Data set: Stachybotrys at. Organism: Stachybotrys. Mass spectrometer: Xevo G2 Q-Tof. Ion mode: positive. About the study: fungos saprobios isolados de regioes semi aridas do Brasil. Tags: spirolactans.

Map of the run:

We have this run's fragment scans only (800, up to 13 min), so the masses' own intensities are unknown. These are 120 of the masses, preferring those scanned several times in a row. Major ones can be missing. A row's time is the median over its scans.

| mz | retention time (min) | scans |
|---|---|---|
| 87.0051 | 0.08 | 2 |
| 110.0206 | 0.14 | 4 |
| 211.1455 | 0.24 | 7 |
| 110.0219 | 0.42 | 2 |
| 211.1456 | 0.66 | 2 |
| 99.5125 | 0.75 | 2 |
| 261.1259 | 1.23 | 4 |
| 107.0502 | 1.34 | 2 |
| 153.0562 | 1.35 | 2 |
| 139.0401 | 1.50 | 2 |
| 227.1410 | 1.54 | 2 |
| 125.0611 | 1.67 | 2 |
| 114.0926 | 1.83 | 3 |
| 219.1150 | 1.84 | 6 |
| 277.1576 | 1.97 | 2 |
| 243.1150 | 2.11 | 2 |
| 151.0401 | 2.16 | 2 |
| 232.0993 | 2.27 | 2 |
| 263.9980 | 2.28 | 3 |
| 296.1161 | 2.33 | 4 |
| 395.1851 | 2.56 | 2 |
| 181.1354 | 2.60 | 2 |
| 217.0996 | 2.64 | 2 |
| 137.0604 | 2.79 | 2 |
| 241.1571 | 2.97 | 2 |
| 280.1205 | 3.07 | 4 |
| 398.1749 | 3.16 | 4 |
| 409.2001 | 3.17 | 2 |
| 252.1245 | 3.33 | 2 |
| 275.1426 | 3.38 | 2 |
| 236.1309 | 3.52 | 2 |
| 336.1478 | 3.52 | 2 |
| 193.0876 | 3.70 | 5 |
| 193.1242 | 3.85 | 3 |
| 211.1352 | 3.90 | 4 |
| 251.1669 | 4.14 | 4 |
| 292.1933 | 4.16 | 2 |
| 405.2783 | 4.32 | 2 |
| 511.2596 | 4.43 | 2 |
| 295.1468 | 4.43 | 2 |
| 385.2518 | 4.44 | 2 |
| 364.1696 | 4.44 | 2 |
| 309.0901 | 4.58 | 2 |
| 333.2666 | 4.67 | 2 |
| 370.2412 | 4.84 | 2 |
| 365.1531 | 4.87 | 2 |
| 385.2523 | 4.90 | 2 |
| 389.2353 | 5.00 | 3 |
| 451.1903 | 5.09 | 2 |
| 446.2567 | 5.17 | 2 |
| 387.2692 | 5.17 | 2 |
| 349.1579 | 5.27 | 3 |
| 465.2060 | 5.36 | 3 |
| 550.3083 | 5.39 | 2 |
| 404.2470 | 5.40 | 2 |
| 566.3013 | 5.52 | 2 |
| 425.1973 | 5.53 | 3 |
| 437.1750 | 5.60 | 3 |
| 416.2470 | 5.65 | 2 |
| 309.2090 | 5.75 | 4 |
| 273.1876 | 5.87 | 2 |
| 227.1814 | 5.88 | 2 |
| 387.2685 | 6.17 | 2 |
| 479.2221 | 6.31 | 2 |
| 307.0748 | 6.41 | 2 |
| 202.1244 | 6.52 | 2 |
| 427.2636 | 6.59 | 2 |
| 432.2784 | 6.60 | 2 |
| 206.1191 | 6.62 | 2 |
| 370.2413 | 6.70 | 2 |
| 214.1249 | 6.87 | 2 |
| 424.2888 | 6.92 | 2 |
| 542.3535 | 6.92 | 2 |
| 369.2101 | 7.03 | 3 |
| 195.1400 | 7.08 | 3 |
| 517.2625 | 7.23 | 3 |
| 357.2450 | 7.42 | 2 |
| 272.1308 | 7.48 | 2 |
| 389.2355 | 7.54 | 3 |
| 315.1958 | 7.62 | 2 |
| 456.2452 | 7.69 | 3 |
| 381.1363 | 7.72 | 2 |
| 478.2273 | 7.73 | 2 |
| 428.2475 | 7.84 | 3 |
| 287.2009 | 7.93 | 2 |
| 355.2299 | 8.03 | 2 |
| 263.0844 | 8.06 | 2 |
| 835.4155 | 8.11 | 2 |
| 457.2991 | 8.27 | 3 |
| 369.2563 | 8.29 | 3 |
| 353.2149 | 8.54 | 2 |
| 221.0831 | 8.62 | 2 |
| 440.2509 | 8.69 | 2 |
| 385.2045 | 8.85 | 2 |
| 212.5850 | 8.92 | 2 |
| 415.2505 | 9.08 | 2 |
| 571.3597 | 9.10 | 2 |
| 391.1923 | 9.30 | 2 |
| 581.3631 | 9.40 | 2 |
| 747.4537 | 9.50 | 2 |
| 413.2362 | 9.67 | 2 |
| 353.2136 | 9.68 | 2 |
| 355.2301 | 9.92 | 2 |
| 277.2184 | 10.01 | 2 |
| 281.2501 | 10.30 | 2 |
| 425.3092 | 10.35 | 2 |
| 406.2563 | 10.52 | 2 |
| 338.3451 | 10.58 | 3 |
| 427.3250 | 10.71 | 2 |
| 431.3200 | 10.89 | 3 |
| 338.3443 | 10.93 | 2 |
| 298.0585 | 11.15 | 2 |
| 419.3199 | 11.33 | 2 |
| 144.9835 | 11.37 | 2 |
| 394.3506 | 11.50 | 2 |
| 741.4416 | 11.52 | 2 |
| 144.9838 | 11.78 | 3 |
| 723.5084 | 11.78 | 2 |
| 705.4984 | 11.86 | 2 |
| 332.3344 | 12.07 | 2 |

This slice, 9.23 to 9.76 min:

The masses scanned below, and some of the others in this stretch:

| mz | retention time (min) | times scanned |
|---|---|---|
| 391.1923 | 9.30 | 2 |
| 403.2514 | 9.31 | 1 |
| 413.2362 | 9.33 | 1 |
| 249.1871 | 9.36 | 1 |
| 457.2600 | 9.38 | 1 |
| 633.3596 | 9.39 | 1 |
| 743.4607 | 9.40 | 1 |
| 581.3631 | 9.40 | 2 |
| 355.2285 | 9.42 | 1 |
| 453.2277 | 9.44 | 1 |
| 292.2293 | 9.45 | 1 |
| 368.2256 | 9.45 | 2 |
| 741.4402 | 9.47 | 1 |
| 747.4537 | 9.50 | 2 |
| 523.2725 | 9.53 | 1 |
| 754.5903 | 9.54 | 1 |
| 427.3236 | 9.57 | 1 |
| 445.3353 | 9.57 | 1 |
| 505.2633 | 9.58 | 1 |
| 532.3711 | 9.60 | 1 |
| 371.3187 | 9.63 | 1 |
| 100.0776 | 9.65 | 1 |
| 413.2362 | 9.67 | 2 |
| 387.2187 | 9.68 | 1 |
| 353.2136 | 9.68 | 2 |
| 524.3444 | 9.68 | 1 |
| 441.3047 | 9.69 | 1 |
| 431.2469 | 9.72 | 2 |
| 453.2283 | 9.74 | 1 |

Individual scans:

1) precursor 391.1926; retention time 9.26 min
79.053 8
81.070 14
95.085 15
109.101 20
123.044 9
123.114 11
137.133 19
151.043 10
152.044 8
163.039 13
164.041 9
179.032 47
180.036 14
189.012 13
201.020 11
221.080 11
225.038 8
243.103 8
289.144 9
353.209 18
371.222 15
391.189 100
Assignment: Ion formula probably C23H28NaO4+. Another ion of the same compound would help confirm this. (p = 0.69).
Peak formulas, by exact mass:
79.053: C6H7+
81.070: C6H9+
95.085: C7H11+
109.101: C8H13+
123.044: C7H7O2+
137.133: C10H17+
163.039: C9H7O3+
179.032: C9H7O4+
221.080: C12H13O4+
289.144: C17H21O4+
391.189: C23H28NaO4+ (precursor)

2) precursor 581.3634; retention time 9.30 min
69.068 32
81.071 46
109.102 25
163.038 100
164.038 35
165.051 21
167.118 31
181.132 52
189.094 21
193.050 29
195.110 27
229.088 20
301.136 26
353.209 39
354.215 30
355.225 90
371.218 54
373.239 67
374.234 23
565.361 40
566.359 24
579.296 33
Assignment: Formula: undetermined. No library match.

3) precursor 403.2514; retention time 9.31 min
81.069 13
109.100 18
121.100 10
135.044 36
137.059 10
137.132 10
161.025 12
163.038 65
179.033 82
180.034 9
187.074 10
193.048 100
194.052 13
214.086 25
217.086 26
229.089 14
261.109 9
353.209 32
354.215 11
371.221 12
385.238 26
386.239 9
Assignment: Likely formula C24H34O5 ([M+H]+, ion C24H35O5+). (p = 0.84).
Peak formulas, by exact mass:
81.069: C6H9+
109.100: C8H13+
121.100: C9H13+
135.044: C8H7O2+
137.059: C8H9O2+
137.132: C10H17+
163.038: C9H7O3+
179.033: C9H7O4+
193.048: C10H9O4+
217.086: C13H13O3+
353.209: C23H29O3+
371.221: C23H31O4+ loss of CH4O
385.238: C24H33O4+ loss of H2O

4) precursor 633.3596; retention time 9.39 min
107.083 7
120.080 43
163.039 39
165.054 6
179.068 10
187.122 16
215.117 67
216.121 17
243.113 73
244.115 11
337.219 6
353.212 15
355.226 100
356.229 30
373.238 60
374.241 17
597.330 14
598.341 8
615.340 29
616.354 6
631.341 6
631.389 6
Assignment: Ion formula probably C37H49N2O7+. (p = 0.63).
Peak formulas, by exact mass:
120.080: C8H10N+
163.039: C9H7O3+
165.054: C9H9O3+
187.122: C12H15N2+
215.117: C13H15N2O+
243.113: C14H15N2O2+
353.212: C23H29O3+
355.226: C23H31O3+
373.238: C23H33O4+
597.330: C37H45N2O5+ loss of 2 H2O
615.340: C37H47N2O6+ loss of H2O

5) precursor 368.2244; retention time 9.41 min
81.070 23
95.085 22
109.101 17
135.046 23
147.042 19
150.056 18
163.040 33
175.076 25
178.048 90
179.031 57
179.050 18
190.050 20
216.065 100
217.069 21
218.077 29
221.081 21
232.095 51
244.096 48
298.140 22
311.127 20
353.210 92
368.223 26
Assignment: Ion formula probably C23H30NO3+. (p = 0.58).
Peak formulas, by exact mass:
81.070: C6H9+
95.085: C7H11+
109.101: C8H13+
175.076: C11H11O2+
190.050: C10H8NO3+
216.065: C12H10NO3+
232.095: C13H14NO3+
244.096: C14H14NO3+
368.223: C23H30NO3+ (precursor)

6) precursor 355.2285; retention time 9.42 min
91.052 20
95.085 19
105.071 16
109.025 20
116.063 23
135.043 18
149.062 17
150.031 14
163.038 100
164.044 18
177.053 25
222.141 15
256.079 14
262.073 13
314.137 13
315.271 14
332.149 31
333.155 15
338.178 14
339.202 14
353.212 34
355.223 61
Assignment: Small ions: 105.071 C8H9+, 95.085 C7H11+. Formula: undetermined. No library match.

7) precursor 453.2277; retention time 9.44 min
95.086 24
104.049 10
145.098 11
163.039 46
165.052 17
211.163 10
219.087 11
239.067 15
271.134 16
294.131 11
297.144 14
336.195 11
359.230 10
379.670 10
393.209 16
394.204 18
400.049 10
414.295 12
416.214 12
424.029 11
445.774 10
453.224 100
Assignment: Ion formula C25H34NaO6+; adduct and structure open. Another ion of the same compound would help confirm this.

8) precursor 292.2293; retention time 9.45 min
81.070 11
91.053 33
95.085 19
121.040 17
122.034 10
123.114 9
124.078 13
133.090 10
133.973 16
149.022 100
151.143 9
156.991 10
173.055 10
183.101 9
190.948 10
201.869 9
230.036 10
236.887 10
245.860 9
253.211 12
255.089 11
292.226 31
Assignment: Ion formula probably C18H30NO2+. Much of the strong signal is not assigned to this ion.

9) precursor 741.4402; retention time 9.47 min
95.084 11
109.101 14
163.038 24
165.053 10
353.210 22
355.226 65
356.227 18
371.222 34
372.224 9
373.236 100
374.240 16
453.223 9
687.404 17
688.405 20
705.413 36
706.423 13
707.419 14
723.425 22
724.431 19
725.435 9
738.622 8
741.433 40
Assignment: Losses from the precursor: H2O to 723.425, 2 H2O to 705.413. Small ions: 109.101 C8H13+. Formula: undetermined. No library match.

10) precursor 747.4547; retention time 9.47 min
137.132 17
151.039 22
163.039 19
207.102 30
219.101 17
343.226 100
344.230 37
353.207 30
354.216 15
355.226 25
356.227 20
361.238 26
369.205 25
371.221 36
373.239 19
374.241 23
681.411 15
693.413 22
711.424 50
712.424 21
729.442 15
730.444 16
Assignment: Losses from the precursor: 2 H2O to 711.424, 3 H2O to 693.413. Small ions: 137.132 C10H17+. Formula: undetermined. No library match.

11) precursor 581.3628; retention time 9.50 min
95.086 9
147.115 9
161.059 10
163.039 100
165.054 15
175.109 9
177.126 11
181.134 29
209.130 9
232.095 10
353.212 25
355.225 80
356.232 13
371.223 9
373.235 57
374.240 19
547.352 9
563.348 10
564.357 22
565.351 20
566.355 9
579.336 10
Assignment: Ion formula probably C34H49N2O6+. (p = 0.54).
Peak formulas, by exact mass:
95.086: C7H11+
161.059: C10H9O2+
163.039: C9H7O3+
165.054: C9H9O3+
177.126: C12H17O+
181.134: C10H17N2O+
232.095: C13H14NO3+
353.212: C23H29O3+
355.225: C23H31O3+
563.348: C34H47N2O5+ loss of H2O
564.357: C34H48N2O5+•
Ranked candidates for C34H48N2O6 [M+H]+:
CCCCCC(O)c1cc(-c2nnc(-c3ccc(C(=O)OC)cc3)o2)cc(C(O)CCCCC)c1C(O)CCCCC (14%)
not listed (86%)

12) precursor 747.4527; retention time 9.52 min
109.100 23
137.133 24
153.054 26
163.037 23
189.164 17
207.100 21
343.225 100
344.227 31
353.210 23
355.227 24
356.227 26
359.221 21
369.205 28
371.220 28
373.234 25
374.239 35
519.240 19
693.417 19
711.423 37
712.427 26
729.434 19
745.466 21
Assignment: Losses from the precursor: H2O to 729.434, 2 H2O to 711.423. Small ions: 137.133 C10H17+. Formula: undetermined. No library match.

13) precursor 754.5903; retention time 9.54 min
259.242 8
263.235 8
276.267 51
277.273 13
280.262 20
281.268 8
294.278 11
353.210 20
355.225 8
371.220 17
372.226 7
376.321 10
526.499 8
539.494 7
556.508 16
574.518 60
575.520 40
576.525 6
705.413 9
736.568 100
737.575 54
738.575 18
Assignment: Likely formula C43H79NO9 ([M+H]+, ion C43H80NO9+). (p = 0.97).
Peak formulas, by exact mass:
259.242: C19H31+
263.235: C18H31O+
276.267: C19H34N+
280.262: C18H34NO+
294.278: C19H36NO+
353.210: C23H29O3+
355.225: C23H31O3+
371.220: C23H31O4+
376.321: C24H42NO2+
526.499: C36H64NO+
556.508: C37H66NO2+
574.518: C37H68NO3+
736.568: C43H78NO8+ loss of H2O
737.575: C43H79NO8+•

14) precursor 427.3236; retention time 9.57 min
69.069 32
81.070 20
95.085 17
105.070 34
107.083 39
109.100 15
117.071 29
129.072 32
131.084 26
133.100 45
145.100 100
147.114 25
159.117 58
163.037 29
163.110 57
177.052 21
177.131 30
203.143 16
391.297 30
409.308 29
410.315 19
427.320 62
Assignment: Ion formula probably C28H43O3+. (p = 0.83).
Peak formulas, by exact mass:
69.069: C5H9+
81.070: C6H9+
95.085: C7H11+
105.070: C8H9+
109.100: C8H13+
117.071: C9H9+
131.084: C10H11+
133.100: C10H13+
145.100: C11H13+
159.117: C12H15+
203.143: C14H19O+
391.297: C28H39O+ loss of 2 H2O
409.308: C28H41O2+ loss of H2O
410.315: C28H42O2+•
427.320: C28H43O3+ (precursor)

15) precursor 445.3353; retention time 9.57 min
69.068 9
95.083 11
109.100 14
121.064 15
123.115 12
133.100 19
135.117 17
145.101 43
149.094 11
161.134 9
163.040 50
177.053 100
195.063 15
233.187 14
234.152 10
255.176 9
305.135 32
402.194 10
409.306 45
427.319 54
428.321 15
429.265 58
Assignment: Ion formula probably C28H45O4+. Another ion of the same compound would help confirm this.

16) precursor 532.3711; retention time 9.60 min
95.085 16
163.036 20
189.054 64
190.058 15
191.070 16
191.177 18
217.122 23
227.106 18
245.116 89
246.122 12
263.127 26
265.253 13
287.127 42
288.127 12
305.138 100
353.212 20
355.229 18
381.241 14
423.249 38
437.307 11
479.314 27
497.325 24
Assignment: Small ions: 95.085 C7H11+. Formula: undetermined. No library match.

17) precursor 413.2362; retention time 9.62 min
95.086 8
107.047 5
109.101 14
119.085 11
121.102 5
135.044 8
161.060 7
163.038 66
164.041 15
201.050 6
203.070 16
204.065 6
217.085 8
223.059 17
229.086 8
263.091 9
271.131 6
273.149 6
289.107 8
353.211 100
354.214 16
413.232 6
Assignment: Ion formula C25H33O5+; adduct and structure open. (p = 1.00).
Peak formulas, by exact mass:
95.086: C7H11+
109.101: C8H13+
119.085: C9H11+
121.102: C9H13+
135.044: C8H7O2+
161.060: C10H9O2+
163.038: C9H7O3+
203.070: C12H11O3+
217.085: C13H13O3+
223.059: C11H11O5+
229.086: C14H13O3+
263.091: C14H15O5+
271.131: C17H19O3+
273.149: C17H21O3+
289.107: C16H17O5+
353.211: C23H29O3+ loss of C2H4O2
413.232: C25H33O5+ (precursor)

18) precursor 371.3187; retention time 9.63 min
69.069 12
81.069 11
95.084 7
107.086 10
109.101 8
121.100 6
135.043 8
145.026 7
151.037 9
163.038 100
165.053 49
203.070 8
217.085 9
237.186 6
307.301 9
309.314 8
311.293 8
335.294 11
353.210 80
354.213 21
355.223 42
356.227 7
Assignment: Ion formula probably C22H43O4+.

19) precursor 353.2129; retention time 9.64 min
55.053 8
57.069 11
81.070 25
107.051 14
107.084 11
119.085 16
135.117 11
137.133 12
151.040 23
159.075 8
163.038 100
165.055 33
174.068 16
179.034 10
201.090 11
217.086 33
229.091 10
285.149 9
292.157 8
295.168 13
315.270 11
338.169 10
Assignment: Small ions: 137.133 C10H17+, 135.117 C10H15+, 119.085 C9H11+, 81.070 C6H9+, 57.069 C4H9+. Formula candidates: C21H30NaO3+ 0.21. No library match.

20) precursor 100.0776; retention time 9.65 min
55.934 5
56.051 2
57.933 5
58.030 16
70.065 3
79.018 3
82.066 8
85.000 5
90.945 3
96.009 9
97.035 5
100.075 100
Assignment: Losses from the precursor: H2O to 82.066, CH2O to 70.065, C3H6 to 58.030. Small ions: 82.066 C5H8N+, 70.065 C4H8N+. Formula: undetermined. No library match.

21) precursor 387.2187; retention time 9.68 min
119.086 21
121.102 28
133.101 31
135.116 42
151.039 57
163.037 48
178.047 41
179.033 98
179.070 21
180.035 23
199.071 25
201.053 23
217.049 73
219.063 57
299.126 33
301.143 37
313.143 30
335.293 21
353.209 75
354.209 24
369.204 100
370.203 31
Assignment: Likely formula C23H30O5 ([M+H]+, ion C23H31O5+). (p = 0.82).
Peak formulas, by exact mass:
119.086: C9H11+
121.102: C9H13+
133.101: C10H13+
135.116: C10H15+
151.039: C8H7O3+
179.033: C9H7O4+
179.070: C10H11O3+
201.053: C12H9O3+
217.049: C12H9O4+
299.126: C18H19O4+ loss of C5H12O
301.143: C18H21O4+ loss of C5H10O
313.143: C19H21O4+ loss of C4H10O
369.204: C23H29O4+ loss of H2O
Ranked candidates for C23H30O5 [M+H]+:
Stachybotrydial, CC1CCC2C(C)(C)C(O)CCC2(C)C12Cc1c(O)cc(C=O)c(C=O)c1O2 (20%)
Stachybotrane A, CC1CCC2C(C)(C)C(O)CCC2(C)C12Cc1c(O)cc3c(c1O2)COC3=O (8%)
Stachartin B, CC1CCC2C(C)(C)C(O)CCC2(C)C12Cc1c(O)cc3c(c1O2)C(=O)OC3 (6%)
Phomoarcherin A, CC12CCC3C(C)(C)C(O)CCC3(C)C1Cc1c(O)cc3c(c1O2)COC3=O (5%)
CC(C)=CCCC(C)=CCCC1(C)Oc2c(C=O)c(C=O)cc(O)c2CC1O (5%)
not listed (56%)

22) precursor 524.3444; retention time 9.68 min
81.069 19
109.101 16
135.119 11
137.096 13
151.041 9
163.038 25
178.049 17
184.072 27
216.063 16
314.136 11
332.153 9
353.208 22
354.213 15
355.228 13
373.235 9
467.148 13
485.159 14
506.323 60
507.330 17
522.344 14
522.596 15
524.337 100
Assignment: Small ions: 109.101 C8H13+, 81.069 C6H9+. Formula: undetermined. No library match.

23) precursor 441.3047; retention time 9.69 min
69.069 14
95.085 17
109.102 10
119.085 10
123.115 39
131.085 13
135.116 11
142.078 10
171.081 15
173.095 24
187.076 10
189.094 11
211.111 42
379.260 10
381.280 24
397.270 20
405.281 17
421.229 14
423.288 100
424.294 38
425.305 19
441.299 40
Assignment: Ion formula C28H41O4+; adduct and structure open. (p = 0.98). Class: Steroids and steroid derivatives.
Peak formulas, by exact mass:
69.069: C5H9+
95.085: C7H11+
119.085: C9H11+
131.085: C10H11+
135.116: C10H15+
171.081: C12H11O+
173.095: C12H13O+
187.076: C12H11O2+
211.111: C15H15O+
379.260: C26H35O2+ loss of C2H6O2
381.280: C26H37O2+ loss of C2H4O2
423.288: C28H39O3+ loss of H2O
424.294: C28H40O3+•
441.299: C28H41O4+ (precursor)

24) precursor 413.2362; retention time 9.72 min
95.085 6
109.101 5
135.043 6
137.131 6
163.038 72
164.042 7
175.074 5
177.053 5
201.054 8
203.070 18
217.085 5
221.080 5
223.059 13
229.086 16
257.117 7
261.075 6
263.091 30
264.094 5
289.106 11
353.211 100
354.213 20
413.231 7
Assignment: Ion formula C25H33O5+; adduct and structure open. (p = 1.00).
Peak formulas, by exact mass:
95.085: C7H11+
109.101: C8H13+
135.043: C8H7O2+
137.131: C10H17+
163.038: C9H7O3+
175.074: C11H11O2+
177.053: C10H9O3+
201.054: C12H9O3+
203.070: C12H11O3+
217.085: C13H13O3+
221.080: C12H13O4+
223.059: C11H11O5+
229.086: C14H13O3+
257.117: C16H17O3+
261.075: C14H13O5+
263.091: C14H15O5+
289.106: C16H17O5+
353.211: C23H29O3+ loss of C2H4O2
413.231: C25H33O5+ (precursor)

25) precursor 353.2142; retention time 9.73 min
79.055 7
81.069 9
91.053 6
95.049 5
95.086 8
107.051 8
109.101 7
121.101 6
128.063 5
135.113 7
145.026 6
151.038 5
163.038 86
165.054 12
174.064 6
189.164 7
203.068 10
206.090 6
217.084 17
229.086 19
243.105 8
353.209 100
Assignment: Ion formula C23H29O3+; adduct and structure open. (p = 0.96).
Peak formulas, by exact mass:
81.069: C6H9+
91.053: C7H7+
95.049: C6H7O+
95.086: C7H11+
109.101: C8H13+
121.101: C9H13+
151.038: C8H7O3+
163.038: C9H7O3+
165.054: C9H9O3+
189.164: C14H21+
229.086: C14H13O3+
353.209: C23H29O3+ (precursor)

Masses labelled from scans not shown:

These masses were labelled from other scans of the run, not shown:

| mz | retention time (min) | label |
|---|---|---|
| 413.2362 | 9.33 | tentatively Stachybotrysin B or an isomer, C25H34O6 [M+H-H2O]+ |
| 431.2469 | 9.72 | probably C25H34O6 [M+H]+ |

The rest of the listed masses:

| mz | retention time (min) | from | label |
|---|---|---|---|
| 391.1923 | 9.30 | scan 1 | tentatively C23H28NaO4+ |
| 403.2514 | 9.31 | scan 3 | probably C24H34O5 [M+H]+ |
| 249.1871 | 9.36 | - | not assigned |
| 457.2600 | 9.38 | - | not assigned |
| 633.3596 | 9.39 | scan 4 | tentatively C37H49N2O7+ |
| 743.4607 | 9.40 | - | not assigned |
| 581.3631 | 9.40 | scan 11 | tentatively C34H49N2O6+ |
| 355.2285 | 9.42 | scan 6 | not assigned |
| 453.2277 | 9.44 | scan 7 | probably C25H34NaO6+ |
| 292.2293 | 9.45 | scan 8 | tentatively C18H30NO2+ (the spectrum may be mixed) |
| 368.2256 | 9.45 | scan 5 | tentatively C23H30NO3+ |
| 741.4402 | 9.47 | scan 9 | not assigned |
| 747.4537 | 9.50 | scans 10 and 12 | not assigned |
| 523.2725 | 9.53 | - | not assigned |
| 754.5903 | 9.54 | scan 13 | probably C43H79NO9 [M+H]+ |
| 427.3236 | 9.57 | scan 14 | tentatively C28H43O3+ |
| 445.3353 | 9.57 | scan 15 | tentatively C28H45O4+ |
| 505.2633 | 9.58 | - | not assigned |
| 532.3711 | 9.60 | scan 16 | not assigned |
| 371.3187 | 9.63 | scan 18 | tentatively C22H43O4+ |
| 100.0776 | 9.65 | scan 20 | not assigned |
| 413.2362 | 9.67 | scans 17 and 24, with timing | probably [M+H-H2O]+ of the molecule that gives 431.2469 (C25H34O6) |
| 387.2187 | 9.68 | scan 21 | probably C23H30O5 [M+H]+ |
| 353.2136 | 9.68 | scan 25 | C23H29O3+ |
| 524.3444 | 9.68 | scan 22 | not assigned |
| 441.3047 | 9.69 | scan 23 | C28H41O4+ |
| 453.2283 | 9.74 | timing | probably [M+Na]+ of the molecule that gives 431.2469 (C25H34O6) |

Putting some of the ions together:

- At 9.72 min, 3 masses probably come from one molecule, C25H34O6: 431.2469 [M+H]+, 453.2283 [M+Na]+ and 413.2362 [M+H-H2O]+.